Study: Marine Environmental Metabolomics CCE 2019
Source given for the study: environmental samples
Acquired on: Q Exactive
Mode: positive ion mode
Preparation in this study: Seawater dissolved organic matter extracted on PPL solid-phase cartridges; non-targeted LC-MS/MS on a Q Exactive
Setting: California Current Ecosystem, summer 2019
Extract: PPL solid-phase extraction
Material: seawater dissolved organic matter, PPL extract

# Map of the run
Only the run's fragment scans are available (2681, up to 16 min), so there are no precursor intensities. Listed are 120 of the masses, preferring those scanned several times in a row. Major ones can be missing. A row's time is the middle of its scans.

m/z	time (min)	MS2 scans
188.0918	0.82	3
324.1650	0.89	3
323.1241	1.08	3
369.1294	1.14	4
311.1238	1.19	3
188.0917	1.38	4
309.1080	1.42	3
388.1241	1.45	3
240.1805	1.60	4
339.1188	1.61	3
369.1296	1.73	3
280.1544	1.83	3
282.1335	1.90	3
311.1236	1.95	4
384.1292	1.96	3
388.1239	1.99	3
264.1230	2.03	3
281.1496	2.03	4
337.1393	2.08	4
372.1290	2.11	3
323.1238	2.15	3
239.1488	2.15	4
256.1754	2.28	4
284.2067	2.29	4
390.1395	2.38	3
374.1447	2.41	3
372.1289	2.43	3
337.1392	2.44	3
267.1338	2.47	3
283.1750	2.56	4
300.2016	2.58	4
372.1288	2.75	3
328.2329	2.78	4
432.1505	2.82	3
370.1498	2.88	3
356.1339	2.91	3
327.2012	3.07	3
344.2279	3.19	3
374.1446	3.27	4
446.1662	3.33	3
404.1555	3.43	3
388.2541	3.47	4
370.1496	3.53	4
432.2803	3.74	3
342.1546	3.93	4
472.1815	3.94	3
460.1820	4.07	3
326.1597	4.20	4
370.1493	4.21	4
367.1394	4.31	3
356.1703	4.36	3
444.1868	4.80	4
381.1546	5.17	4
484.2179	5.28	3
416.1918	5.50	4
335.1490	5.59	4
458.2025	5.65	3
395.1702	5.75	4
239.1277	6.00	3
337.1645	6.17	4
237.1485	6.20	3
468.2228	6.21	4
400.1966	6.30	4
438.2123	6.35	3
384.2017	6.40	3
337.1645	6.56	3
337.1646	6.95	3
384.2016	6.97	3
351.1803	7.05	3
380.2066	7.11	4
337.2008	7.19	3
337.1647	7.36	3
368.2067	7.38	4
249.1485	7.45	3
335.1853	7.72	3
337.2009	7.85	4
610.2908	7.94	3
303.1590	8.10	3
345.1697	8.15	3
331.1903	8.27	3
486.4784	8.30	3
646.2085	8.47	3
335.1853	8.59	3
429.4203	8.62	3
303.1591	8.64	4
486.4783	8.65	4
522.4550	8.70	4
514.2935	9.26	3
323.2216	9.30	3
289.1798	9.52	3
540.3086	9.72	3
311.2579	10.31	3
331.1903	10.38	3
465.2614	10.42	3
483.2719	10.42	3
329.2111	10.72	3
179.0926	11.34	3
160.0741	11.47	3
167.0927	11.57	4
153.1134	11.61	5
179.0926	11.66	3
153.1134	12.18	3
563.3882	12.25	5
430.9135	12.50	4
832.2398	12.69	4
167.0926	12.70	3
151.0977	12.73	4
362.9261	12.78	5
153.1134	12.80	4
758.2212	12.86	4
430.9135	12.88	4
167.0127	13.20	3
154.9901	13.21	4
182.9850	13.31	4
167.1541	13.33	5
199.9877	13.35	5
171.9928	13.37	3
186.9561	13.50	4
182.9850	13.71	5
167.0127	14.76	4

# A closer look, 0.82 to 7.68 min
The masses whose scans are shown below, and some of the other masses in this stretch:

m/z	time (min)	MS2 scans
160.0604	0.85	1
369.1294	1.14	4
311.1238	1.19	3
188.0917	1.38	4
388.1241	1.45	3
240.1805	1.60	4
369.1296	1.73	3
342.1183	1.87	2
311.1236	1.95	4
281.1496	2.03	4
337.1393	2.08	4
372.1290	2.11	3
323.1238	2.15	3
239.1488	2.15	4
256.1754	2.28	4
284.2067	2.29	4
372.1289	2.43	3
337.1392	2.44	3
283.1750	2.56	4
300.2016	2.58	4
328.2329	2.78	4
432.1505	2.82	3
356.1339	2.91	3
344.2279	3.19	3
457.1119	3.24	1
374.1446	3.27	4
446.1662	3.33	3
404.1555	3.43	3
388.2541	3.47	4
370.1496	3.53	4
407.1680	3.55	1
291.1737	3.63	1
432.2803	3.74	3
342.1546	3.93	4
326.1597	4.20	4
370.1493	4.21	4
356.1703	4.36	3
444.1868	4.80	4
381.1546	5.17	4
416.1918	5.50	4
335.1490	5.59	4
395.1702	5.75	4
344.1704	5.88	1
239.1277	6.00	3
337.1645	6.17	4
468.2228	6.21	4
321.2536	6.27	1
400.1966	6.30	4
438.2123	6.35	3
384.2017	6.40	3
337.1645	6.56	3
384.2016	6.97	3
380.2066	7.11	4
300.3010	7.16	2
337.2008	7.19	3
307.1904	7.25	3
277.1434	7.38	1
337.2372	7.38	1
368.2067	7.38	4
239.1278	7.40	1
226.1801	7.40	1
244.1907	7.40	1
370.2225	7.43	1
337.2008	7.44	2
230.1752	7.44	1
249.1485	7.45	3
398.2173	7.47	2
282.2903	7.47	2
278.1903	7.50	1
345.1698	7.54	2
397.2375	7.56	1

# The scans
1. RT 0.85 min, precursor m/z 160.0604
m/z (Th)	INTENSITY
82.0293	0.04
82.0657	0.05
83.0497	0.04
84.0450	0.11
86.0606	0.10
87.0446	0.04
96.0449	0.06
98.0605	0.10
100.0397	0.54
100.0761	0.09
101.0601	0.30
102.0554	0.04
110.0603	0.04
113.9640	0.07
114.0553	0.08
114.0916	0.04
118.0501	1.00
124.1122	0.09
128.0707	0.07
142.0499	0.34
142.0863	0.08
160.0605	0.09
Composition C6H10NO4+; not identified further. Estimated probability 1.00.
Annotated peaks:
82.0293 C4H4NO+
82.0657 C5H8N+
83.0497 C5H7O+
84.0450 C4H6NO+
86.0606 C4H8NO+
96.0449 C5H6NO+
98.0605 C5H8NO+
100.0397 C4H6NO2+
101.0601 C5H9O2+
114.0553 C5H8NO2+
118.0501 C4H8NO3+
142.0499 C6H8NO3+
160.0605 C6H10NO4+ (precursor)

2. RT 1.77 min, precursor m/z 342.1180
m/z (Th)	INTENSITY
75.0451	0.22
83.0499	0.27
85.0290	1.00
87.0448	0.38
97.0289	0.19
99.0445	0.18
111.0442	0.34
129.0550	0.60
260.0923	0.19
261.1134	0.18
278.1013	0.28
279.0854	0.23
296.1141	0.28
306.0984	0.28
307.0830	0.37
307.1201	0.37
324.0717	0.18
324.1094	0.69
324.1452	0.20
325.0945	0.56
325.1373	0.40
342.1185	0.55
Composition C15H20NO8+; not identified further. Estimated probability 0.98.
Annotated peaks:
75.0451 C3H7O2+
83.0499 C5H7O+
85.0290 C4H5O2+
87.0448 C4H7O2+
97.0289 C5H5O2+
99.0445 C5H7O2+
111.0442 C6H7O2+
129.0550 C6H9O3+
260.0923 C14H14NO4+
296.1141 C14H18NO6+
306.0984 C15H16NO6+
307.0830 C15H15O7+
324.1094 C15H18NO7+
342.1185 C15H20NO8+ (precursor)

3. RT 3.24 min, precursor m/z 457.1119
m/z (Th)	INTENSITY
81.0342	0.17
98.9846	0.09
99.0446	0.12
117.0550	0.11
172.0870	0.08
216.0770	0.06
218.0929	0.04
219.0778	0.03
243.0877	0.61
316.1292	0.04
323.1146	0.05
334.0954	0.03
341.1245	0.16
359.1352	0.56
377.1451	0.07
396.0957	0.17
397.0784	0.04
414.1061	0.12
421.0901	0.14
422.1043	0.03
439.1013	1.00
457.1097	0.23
[M+H]+ of C17H21N4O9P. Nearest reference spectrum flavin mononucleotide, O=c1nc2n(CC(O)C(O)C(O)COP(=O)(O)O)c3cc(C)c(C)cc3nc-2c(=O)[nH]1; the fit is partial, so an isomer is as likely.
Annotated peaks:
81.0342 C5H5O+
98.9846 H4O4P+
99.0446 C5H7O2+
117.0550 C5H9O3+
172.0870 C10H10N3+
216.0770 C11H10N3O2+
316.1292 C16H18N3O4+
359.1352 C17H19N4O5+
396.0957 C16H19N3O7P+
414.1061 C16H21N3O8P+
439.1013 C17H20N4O8P+
457.1097 C17H22N4O9P+ (precursor)

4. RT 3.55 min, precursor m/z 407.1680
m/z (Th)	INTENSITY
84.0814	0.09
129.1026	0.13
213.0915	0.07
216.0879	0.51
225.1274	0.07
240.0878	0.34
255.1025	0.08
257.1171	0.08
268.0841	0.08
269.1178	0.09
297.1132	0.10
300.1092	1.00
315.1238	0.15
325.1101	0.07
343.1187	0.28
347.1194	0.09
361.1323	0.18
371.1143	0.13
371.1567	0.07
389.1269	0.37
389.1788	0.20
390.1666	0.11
Small ions: 129.1026 C6H13N2O+, 84.0814 C5H10N+. Formula: undetermined. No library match.

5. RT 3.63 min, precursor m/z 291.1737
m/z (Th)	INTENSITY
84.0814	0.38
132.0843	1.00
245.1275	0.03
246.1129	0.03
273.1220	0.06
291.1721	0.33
Ion C13H27N2O3S+, likely [M+H]+ of C13H26N2O3S; structure open. Estimated probability 0.99.
Annotated peaks:
84.0814 C5H10N+
132.0843 C6H14NS+
291.1721 C13H27N2O3S+ (precursor)

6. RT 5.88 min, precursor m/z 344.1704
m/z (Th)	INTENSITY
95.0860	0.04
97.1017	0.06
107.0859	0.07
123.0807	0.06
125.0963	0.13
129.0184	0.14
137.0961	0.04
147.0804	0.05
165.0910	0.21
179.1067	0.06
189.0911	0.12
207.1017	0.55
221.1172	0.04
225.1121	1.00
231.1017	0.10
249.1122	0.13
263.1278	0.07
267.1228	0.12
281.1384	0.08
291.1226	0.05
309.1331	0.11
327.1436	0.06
Ion C16H26NO7+, likely [M+NH4]+ of C16H22O7; structure open. Estimated probability 1.00.
Annotated peaks:
95.0860 C7H11+
97.1017 C7H13+
107.0859 C8H11+
123.0807 C8H11O+
125.0963 C8H13O+
129.0184 C5H5O4+
137.0961 C9H13O+
147.0804 C10H11O+
165.0910 C10H13O2+
179.1067 C11H15O2+
189.0911 C12H13O2+
207.1017 C12H15O3+
221.1172 C13H17O3+
225.1121 C12H17O4+
231.1017 C14H15O3+
249.1122 C14H17O4+
263.1278 C15H19O4+
267.1228 C14H19O5+
281.1384 C15H21O5+
291.1226 C16H19O5+

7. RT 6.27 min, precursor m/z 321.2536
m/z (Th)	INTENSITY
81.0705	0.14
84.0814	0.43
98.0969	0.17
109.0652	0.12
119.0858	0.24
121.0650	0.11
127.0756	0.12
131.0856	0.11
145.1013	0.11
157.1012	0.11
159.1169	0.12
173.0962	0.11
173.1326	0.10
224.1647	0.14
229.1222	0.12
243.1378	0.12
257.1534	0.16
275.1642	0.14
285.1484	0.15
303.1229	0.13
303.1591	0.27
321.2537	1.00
Tentative composition C19H33N2O2+. This spectrum alone may not be enough to confirm it. Estimated probability 0.65.
Annotated peaks:
81.0705 C6H9+
84.0814 C5H10N+
98.0969 C6H12N+
109.0652 C7H9O+
119.0858 C9H11+
121.0650 C8H9O+
127.0756 C7H11O2+
131.0856 C10H11+
157.1012 C12H13+
159.1169 C12H15+
173.0962 C12H13O+
173.1326 C13H17+
224.1647 C13H22NO2+
321.2537 C19H33N2O2+ (precursor)

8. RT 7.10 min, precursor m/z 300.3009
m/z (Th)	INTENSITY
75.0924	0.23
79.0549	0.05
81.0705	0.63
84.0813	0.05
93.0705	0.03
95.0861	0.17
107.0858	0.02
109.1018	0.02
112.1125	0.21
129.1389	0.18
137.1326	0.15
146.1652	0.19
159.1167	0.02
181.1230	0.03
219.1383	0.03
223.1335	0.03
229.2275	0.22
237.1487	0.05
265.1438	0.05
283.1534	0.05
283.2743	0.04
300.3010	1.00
Ion C17H38N3O+, likely [M+H]+ of C17H37N3O; structure open. Estimated probability 0.77.
Annotated peaks:
75.0924 C3H11N2+
79.0549 C6H7+
81.0705 C6H9+
84.0813 C5H10N+
93.0705 C7H9+
95.0861 C7H11+
112.1125 C7H14N+
129.1389 C7H17N2+
137.1326 C10H17+
146.1652 C7H20N3+
229.2275 C13H29N2O+
283.2743 C17H35N2O+
300.3010 C17H38N3O+ (precursor)

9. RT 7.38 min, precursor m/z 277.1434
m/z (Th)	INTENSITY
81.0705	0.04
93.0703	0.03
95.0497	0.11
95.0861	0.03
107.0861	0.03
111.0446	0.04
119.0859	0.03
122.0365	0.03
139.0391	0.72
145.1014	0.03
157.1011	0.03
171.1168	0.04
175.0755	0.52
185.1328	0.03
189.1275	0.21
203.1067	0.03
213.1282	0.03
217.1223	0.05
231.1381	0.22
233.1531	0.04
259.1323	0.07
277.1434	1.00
Composition C16H21O4+; not identified further. Estimated probability 1.00.
Annotated peaks:
81.0705 C6H9+
95.0497 C6H7O+
95.0861 C7H11+
107.0861 C8H11+
111.0446 C6H7O2+
119.0859 C9H11+
139.0391 C7H7O3+
157.1011 C12H13+
171.1168 C13H15+
175.0755 C11H11O2+
185.1328 C14H17+
189.1275 C13H17O+
213.1282 C15H17O+
217.1223 C14H17O2+
231.1381 C15H19O2+
277.1434 C16H21O4+ (precursor)

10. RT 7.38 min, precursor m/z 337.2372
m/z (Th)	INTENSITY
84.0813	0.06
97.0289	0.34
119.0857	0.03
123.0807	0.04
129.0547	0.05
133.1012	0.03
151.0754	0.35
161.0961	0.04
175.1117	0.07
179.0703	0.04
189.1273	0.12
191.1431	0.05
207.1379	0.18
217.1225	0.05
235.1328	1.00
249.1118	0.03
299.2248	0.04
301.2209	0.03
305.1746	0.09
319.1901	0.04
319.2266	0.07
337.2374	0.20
Composition C20H33O4+; not identified further. Estimated probability 0.98.
Annotated peaks:
97.0289 C5H5O2+
129.0547 C6H9O3+
151.0754 C9H11O2+
175.1117 C12H15O+
179.0703 C10H11O3+
189.1273 C13H17O+
191.1431 C13H19O+
207.1379 C13H19O2+
235.1328 C14H19O3+
337.2374 C20H33O4+ (precursor)

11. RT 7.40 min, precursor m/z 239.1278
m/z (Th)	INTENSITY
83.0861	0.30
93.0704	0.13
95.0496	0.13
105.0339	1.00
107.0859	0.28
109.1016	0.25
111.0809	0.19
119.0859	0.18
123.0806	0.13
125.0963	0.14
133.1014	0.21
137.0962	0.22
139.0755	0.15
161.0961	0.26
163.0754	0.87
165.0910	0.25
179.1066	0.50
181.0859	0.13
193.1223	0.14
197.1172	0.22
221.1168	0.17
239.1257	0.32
Ion C13H19O4+, likely [M+H]+ of C13H18O4; structure open. Estimated probability 0.98.
Annotated peaks:
83.0861 C6H11+
93.0704 C7H9+
95.0496 C6H7O+
105.0339 C7H5O+
107.0859 C8H11+
109.1016 C8H13+
111.0809 C7H11O+
119.0859 C9H11+
123.0806 C8H11O+
125.0963 C8H13O+
137.0962 C9H13O+
139.0755 C8H11O2+
161.0961 C11H13O+
163.0754 C10H11O2+
165.0910 C10H13O2+
179.1066 C11H15O2+
181.0859 C10H13O3+
193.1223 C12H17O2+
197.1172 C11H17O3+
239.1257 C13H19O4+ (precursor)

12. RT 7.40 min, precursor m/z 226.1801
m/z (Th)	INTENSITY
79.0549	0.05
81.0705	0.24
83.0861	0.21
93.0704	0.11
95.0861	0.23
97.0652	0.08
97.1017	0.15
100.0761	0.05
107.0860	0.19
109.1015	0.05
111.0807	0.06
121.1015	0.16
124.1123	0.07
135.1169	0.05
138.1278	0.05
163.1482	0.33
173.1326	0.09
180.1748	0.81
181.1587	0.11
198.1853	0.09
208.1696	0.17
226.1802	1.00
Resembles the [M+H-H2O]+ spectrum of Brassylic acid (O=C(O)CCCCCCCCCCCC(=O)O, m/z 227.1642); the precursor differs by +HN -O. That gives C13H24NO2+. Reads as O replaced by NH (such as acid to amide). Treat the relationship as a lead only.
Annotated peaks:
79.0549 C6H7+
81.0705 C6H9+
83.0861 C6H11+
93.0704 C7H9+
95.0861 C7H11+
97.0652 C6H9O+
97.1017 C7H13+
100.0761 C5H10NO+
107.0860 C8H11+
109.1015 C8H13+
111.0807 C7H11O+
121.1015 C9H13+
124.1123 C8H14N+
135.1169 C10H15+
138.1278 C9H16N+
163.1482 C12H19+
173.1326 C13H17+
180.1748 C12H22N+
181.1587 C12H21O+
208.1696 C13H22NO+
226.1802 C13H24NO2+ (precursor)

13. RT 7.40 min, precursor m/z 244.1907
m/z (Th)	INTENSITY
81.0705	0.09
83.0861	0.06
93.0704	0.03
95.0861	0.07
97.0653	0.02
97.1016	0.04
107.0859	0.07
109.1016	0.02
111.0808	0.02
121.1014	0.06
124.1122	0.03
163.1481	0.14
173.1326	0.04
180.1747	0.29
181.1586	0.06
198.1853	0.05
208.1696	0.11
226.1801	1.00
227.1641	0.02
Ion C13H26NO3+, likely [M+H]+ of C13H25NO3; structure open. Estimated probability 0.99. Likely class: Fatty Acyls.
Structure candidates for C13H25NO3 [M+H]+, most likely first:
13-amino-13-oxotridecanoic acid, NC(=O)CCCCCCCCCCCC(=O)O (in silico) 21%
something else 79%
Annotated peaks:
81.0705 C6H9+
83.0861 C6H11+
95.0861 C7H11+
97.1016 C7H13+
107.0859 C8H11+
121.1014 C9H13+
163.1481 C12H19+
173.1326 C13H17+
180.1747 C12H22N+
181.1586 C12H21O+
198.1853 C12H24NO+
208.1696 C13H22NO+
226.1801 C13H24NO2+

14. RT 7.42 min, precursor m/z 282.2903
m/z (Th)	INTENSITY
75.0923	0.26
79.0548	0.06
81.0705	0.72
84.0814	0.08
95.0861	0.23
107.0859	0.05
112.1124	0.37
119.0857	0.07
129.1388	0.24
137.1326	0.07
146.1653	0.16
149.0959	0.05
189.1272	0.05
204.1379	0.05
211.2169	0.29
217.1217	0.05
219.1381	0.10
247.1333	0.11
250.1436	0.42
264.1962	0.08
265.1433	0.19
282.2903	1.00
Ion C17H36N3+, likely [M+H]+ of C17H35N3; structure open. Estimated probability 0.92.
Structure candidates for C17H35N3 [M+H]+, most likely first:
CC(C)=CCCC(C)=CCNCCCNCCCCN (in silico) 8%
CC(C)=CCCC(C)=CCNCCCCNCCCN (in silico) 6%
something else 86%
Annotated peaks:
75.0923 C3H11N2+
79.0548 C6H7+
81.0705 C6H9+
84.0814 C5H10N+
95.0861 C7H11+
107.0859 C8H11+
112.1124 C7H14N+
119.0857 C9H11+
129.1388 C7H17N2+
137.1326 C10H17+
146.1653 C7H20N3+
211.2169 C13H27N2+
282.2903 C17H36N3+ (precursor)

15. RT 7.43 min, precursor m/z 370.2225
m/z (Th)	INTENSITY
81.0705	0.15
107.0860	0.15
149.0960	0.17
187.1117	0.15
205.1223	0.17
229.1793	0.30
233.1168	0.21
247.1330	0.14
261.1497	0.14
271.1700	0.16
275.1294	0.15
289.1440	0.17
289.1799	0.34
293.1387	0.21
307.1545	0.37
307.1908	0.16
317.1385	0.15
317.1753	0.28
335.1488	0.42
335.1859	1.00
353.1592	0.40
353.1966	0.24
Ion C19H32NO6+, likely [M+NH4]+ of C19H28O6; structure open. Estimated probability 0.93.
Annotated peaks:
81.0705 C6H9+
107.0860 C8H11+
149.0960 C10H13O+
187.1117 C13H15O+
205.1223 C13H17O2+
261.1497 C16H21O3+
271.1700 C18H23O2+
275.1294 C16H19O4+
289.1440 C17H21O4+
289.1799 C18H25O3+
293.1387 C16H21O5+
307.1545 C17H23O5+
307.1908 C18H27O4+
317.1753 C19H25O4+
335.1859 C19H27O5+
353.1966 C19H29O6+

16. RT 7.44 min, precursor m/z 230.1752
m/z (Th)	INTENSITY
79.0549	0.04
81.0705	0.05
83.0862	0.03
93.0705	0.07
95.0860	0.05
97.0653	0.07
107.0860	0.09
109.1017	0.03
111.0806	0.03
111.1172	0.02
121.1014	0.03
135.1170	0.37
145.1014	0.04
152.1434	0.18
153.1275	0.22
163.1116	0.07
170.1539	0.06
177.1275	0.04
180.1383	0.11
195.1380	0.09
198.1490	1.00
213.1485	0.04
Composition C12H24NO3+; not identified further. Estimated probability 1.00. Likely class: Fatty Acyls.
Annotated peaks:
81.0705 C6H9+
93.0705 C7H9+
95.0860 C7H11+
97.0653 C6H9O+
107.0860 C8H11+
135.1170 C10H15+
152.1434 C10H18N+
153.1275 C10H17O+
163.1116 C11H15O+
170.1539 C10H20NO+
180.1383 C11H18NO+
195.1380 C12H19O2+
198.1490 C11H20NO2+

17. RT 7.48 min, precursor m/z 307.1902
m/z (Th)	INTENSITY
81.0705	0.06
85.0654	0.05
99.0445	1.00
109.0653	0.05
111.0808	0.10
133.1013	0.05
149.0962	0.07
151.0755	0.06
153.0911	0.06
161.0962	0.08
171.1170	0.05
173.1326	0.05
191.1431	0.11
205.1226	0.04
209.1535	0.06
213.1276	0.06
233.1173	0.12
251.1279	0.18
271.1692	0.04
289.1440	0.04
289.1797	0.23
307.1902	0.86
Composition C18H27O4+; not identified further. Estimated probability 0.99.
Annotated peaks:
81.0705 C6H9+
85.0654 C5H9O+
99.0445 C5H7O2+
109.0653 C7H9O+
111.0808 C7H11O+
149.0962 C10H13O+
151.0755 C9H11O2+
153.0911 C9H13O2+
161.0962 C11H13O+
171.1170 C13H15+
173.1326 C13H17+
191.1431 C13H19O+
205.1226 C13H17O2+
209.1535 C13H21O2+
213.1276 C15H17O+
233.1173 C14H17O3+
251.1279 C14H19O4+
271.1692 C18H23O2+
289.1797 C18H25O3+
307.1902 C18H27O4+ (precursor)

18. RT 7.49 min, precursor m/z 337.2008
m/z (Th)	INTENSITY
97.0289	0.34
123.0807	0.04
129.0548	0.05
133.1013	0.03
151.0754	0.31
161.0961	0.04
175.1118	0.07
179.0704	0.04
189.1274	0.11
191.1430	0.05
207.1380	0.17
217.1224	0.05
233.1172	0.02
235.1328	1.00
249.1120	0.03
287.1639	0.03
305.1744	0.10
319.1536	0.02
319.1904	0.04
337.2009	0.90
Ion C19H29O5+, likely [M+H]+ of C19H28O5; structure open. Estimated probability 0.84.
Annotated peaks:
97.0289 C5H5O2+
129.0548 C6H9O3+
151.0754 C9H11O2+
175.1118 C12H15O+
189.1274 C13H17O+
191.1430 C13H19O+
207.1380 C13H19O2+
217.1224 C14H17O2+
235.1328 C14H19O3+
319.1904 C19H27O4+
337.2009 C19H29O5+ (precursor)

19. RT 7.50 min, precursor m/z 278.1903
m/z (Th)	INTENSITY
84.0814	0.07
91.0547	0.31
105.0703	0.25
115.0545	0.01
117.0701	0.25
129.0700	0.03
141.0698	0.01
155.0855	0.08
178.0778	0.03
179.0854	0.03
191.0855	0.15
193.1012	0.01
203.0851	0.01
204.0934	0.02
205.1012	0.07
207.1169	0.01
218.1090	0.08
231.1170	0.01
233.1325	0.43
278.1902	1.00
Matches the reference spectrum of Amitriptyline. Formula C20H23N, ion [M+H]+, structure C1Cc2ccccc2C(=CCCN(C)C)c2ccccc21.
Annotated peaks:
84.0814 C5H10N+
91.0547 C7H7+ benzyl/tropylium
105.0703 C8H9+
115.0545 C9H7+
117.0701 C9H9+
129.0700 C10H9+
141.0698 C11H9+
155.0855 C12H11+
179.0854 C14H11+
191.0855 C15H11+
193.1012 C15H13+
205.1012 C16H13+
207.1169 C16H15+
218.1090 C17H14+•
233.1325 C18H17+
278.1902 C20H24N+ (precursor)

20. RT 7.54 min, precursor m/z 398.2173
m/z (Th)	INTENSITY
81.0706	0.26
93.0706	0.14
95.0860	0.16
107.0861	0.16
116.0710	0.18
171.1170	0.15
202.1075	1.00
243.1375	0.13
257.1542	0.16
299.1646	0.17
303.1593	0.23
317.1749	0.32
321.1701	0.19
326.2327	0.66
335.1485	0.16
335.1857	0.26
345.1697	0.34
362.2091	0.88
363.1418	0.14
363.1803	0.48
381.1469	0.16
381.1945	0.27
Composition C20H32NO7+; not identified further. Estimated probability 1.00.
Annotated peaks:
81.0706 C6H9+
93.0706 C7H9+
95.0860 C7H11+
107.0861 C8H11+
171.1170 C13H15+
202.1075 C9H16NO4+
257.1542 C17H21O2+
299.1646 C19H23O3+
303.1593 C18H23O4+
317.1749 C19H25O4+
321.1701 C18H25O5+
326.2327 C18H32NO4+
335.1857 C19H27O5+
345.1697 C20H25O5+
363.1803 C20H27O6+

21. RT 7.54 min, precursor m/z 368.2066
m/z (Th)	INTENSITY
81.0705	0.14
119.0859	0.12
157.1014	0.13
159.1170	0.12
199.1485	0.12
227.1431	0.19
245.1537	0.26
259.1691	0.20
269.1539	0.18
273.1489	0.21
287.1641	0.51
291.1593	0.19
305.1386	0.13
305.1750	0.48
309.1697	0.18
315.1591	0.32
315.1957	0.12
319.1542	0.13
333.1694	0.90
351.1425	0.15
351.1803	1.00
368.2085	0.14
Ion C19H30NO6+, likely [M+NH4]+ of C19H26O6; structure open. Estimated probability 0.97.
Annotated peaks:
81.0705 C6H9+
119.0859 C9H11+
157.1014 C12H13+
159.1170 C12H15+
199.1485 C15H19+
227.1431 C16H19O+
245.1537 C16H21O2+
259.1691 C17H23O2+
269.1539 C18H21O2+
273.1489 C17H21O3+
287.1641 C18H23O3+
291.1593 C17H23O4+
305.1386 C17H21O5+
305.1750 C18H25O4+
309.1697 C17H25O5+
315.1591 C19H23O4+
319.1542 C18H23O5+
351.1803 C19H27O6+
368.2085 C19H30NO6+ (precursor)

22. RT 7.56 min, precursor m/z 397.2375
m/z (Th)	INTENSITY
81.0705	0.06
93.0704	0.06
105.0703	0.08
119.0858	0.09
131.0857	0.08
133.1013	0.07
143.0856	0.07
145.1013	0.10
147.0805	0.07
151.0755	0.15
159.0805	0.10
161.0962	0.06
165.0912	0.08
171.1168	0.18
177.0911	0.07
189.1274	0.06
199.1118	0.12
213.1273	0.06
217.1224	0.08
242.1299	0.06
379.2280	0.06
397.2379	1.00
Ion C25H33O4+, likely [M+H]+ of C25H32O4; structure open. Estimated probability 0.83. Likely class: Prenol lipids.
Annotated peaks:
81.0705 C6H9+
93.0704 C7H9+
105.0703 C8H9+
119.0858 C9H11+
131.0857 C10H11+
143.0856 C11H11+
147.0805 C10H11O+
151.0755 C9H11O2+
159.0805 C11H11O+
161.0962 C11H13O+
165.0912 C10H13O2+
171.1168 C13H15+
177.0911 C11H13O2+
189.1274 C13H17O+
199.1118 C14H15O+
213.1273 C15H17O+
217.1224 C14H17O2+
242.1299 C16H18O2+•
379.2280 C25H31O3+
397.2379 C25H33O4+ (precursor)

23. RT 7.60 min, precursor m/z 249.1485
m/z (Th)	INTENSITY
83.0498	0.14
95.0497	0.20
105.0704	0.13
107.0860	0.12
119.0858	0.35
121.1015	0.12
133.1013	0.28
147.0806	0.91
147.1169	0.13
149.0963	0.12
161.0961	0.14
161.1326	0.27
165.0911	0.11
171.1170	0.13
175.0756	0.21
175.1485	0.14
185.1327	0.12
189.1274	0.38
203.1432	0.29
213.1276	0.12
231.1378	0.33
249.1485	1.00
Composition C15H21O3+; not identified further. Estimated probability 1.00.
Annotated peaks:
83.0498 C5H7O+
95.0497 C6H7O+
105.0704 C8H9+
107.0860 C8H11+
119.0858 C9H11+
121.1015 C9H13+
147.0806 C10H11O+
147.1169 C11H15+
149.0963 C10H13O+
161.0961 C11H13O+
161.1326 C12H17+
165.0911 C10H13O2+
171.1170 C13H15+
175.0756 C11H11O2+
175.1485 C13H19+
185.1327 C14H17+
189.1274 C13H17O+
203.1432 C14H19O+
213.1276 C15H17O+
231.1378 C15H19O2+
249.1485 C15H21O3+ (precursor)

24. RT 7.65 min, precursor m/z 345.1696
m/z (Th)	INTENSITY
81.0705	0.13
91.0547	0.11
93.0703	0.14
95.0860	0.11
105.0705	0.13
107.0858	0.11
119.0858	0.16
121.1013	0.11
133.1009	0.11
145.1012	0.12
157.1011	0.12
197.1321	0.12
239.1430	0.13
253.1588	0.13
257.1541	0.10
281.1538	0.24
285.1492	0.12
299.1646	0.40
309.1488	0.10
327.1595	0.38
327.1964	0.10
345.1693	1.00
Composition C20H25O5+; not identified further. Estimated probability 1.00.
Annotated peaks:
81.0705 C6H9+
91.0547 C7H7+
93.0703 C7H9+
95.0860 C7H11+
105.0705 C8H9+
107.0858 C8H11+
119.0858 C9H11+
121.1013 C9H13+
157.1011 C12H13+
197.1321 C15H17+
239.1430 C17H19O+
253.1588 C18H21O+
257.1541 C17H21O2+
281.1538 C19H21O2+
285.1492 C18H21O3+
299.1646 C19H23O3+
309.1488 C20H21O3+
327.1595 C20H23O4+
345.1693 C20H25O5+ (precursor)

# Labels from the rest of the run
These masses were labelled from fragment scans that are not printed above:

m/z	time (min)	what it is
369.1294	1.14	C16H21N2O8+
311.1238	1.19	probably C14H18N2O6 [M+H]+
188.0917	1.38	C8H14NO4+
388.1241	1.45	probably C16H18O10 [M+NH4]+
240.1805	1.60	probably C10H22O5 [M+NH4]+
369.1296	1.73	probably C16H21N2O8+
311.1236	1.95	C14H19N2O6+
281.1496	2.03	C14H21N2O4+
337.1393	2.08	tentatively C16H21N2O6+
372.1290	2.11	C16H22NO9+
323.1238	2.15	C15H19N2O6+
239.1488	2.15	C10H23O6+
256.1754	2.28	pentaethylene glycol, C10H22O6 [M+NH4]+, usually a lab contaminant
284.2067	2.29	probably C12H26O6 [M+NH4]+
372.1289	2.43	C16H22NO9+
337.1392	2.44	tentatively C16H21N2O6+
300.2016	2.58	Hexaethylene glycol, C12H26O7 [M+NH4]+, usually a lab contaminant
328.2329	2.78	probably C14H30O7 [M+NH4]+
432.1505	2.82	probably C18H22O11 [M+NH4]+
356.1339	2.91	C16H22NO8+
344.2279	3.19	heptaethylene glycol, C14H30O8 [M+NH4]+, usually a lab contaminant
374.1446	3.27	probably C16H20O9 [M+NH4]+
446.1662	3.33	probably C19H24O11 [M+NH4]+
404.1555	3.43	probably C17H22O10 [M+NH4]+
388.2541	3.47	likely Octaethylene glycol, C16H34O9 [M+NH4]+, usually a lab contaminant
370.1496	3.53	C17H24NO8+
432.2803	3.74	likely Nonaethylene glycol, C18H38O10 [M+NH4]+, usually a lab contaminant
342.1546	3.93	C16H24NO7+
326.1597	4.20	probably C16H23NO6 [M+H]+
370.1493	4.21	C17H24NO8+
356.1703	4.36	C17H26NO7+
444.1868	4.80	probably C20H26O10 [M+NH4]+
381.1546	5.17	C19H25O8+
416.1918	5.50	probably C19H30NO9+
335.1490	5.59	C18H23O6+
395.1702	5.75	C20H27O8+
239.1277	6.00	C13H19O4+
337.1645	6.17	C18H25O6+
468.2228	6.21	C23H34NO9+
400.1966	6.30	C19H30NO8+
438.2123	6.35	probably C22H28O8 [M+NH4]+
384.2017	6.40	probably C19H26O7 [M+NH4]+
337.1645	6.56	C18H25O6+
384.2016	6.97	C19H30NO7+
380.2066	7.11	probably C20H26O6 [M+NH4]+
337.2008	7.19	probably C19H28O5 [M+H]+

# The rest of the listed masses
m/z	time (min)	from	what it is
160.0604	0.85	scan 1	C6H10NO4+
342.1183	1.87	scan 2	C15H20NO8+
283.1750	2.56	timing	probably [M+H]+ of the molecule that gives 300.2016 (Hexaethylene glycol), usually a lab contaminant
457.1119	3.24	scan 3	tentatively flavin mononucleotide or an isomer, C17H21N4O9P [M+H]+
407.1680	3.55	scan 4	unknown
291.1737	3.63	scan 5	probably C13H26N2O3S [M+H]+
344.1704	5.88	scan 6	probably C16H22O7 [M+NH4]+
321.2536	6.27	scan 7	tentatively C19H33N2O2+
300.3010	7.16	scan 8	probably C17H37N3O [M+H]+
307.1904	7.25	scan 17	C18H27O4+
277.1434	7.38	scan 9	C16H21O4+
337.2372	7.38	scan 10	C20H33O4+
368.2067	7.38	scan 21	probably C19H26O6 [M+NH4]+
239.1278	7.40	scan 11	probably C13H18O4 [M+H]+
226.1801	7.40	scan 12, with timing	probably [M+H-H2O]+ of the molecule that gives 244.1907 (C13H25NO3)
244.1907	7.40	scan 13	probably C13H25NO3 [M+H]+
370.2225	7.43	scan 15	probably C19H28O6 [M+NH4]+
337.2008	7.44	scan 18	probably C19H28O5 [M+H]+
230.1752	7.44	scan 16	C12H24NO3+
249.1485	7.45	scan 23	C15H21O3+
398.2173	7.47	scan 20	C20H32NO7+
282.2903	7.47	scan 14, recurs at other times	probably C17H35N3 [M+H]+ (perhaps background, or a peak's tail)
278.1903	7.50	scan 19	putatively Amitriptyline, C20H23N [M+H]+
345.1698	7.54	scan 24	C20H25O5+
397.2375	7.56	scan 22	probably C25H32O4 [M+H]+

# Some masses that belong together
- At 2.58 min, 2 masses probably come from one molecule, Hexaethylene glycol (C12H26O7), usually a lab contaminant: 300.2016 [M+NH4]+ and 283.1750 [M+H]+.
- At 7.40 min, 2 masses probably come from one molecule, C13H25NO3: 244.1907 [M+H]+ and 226.1801 [M+H-H2O]+.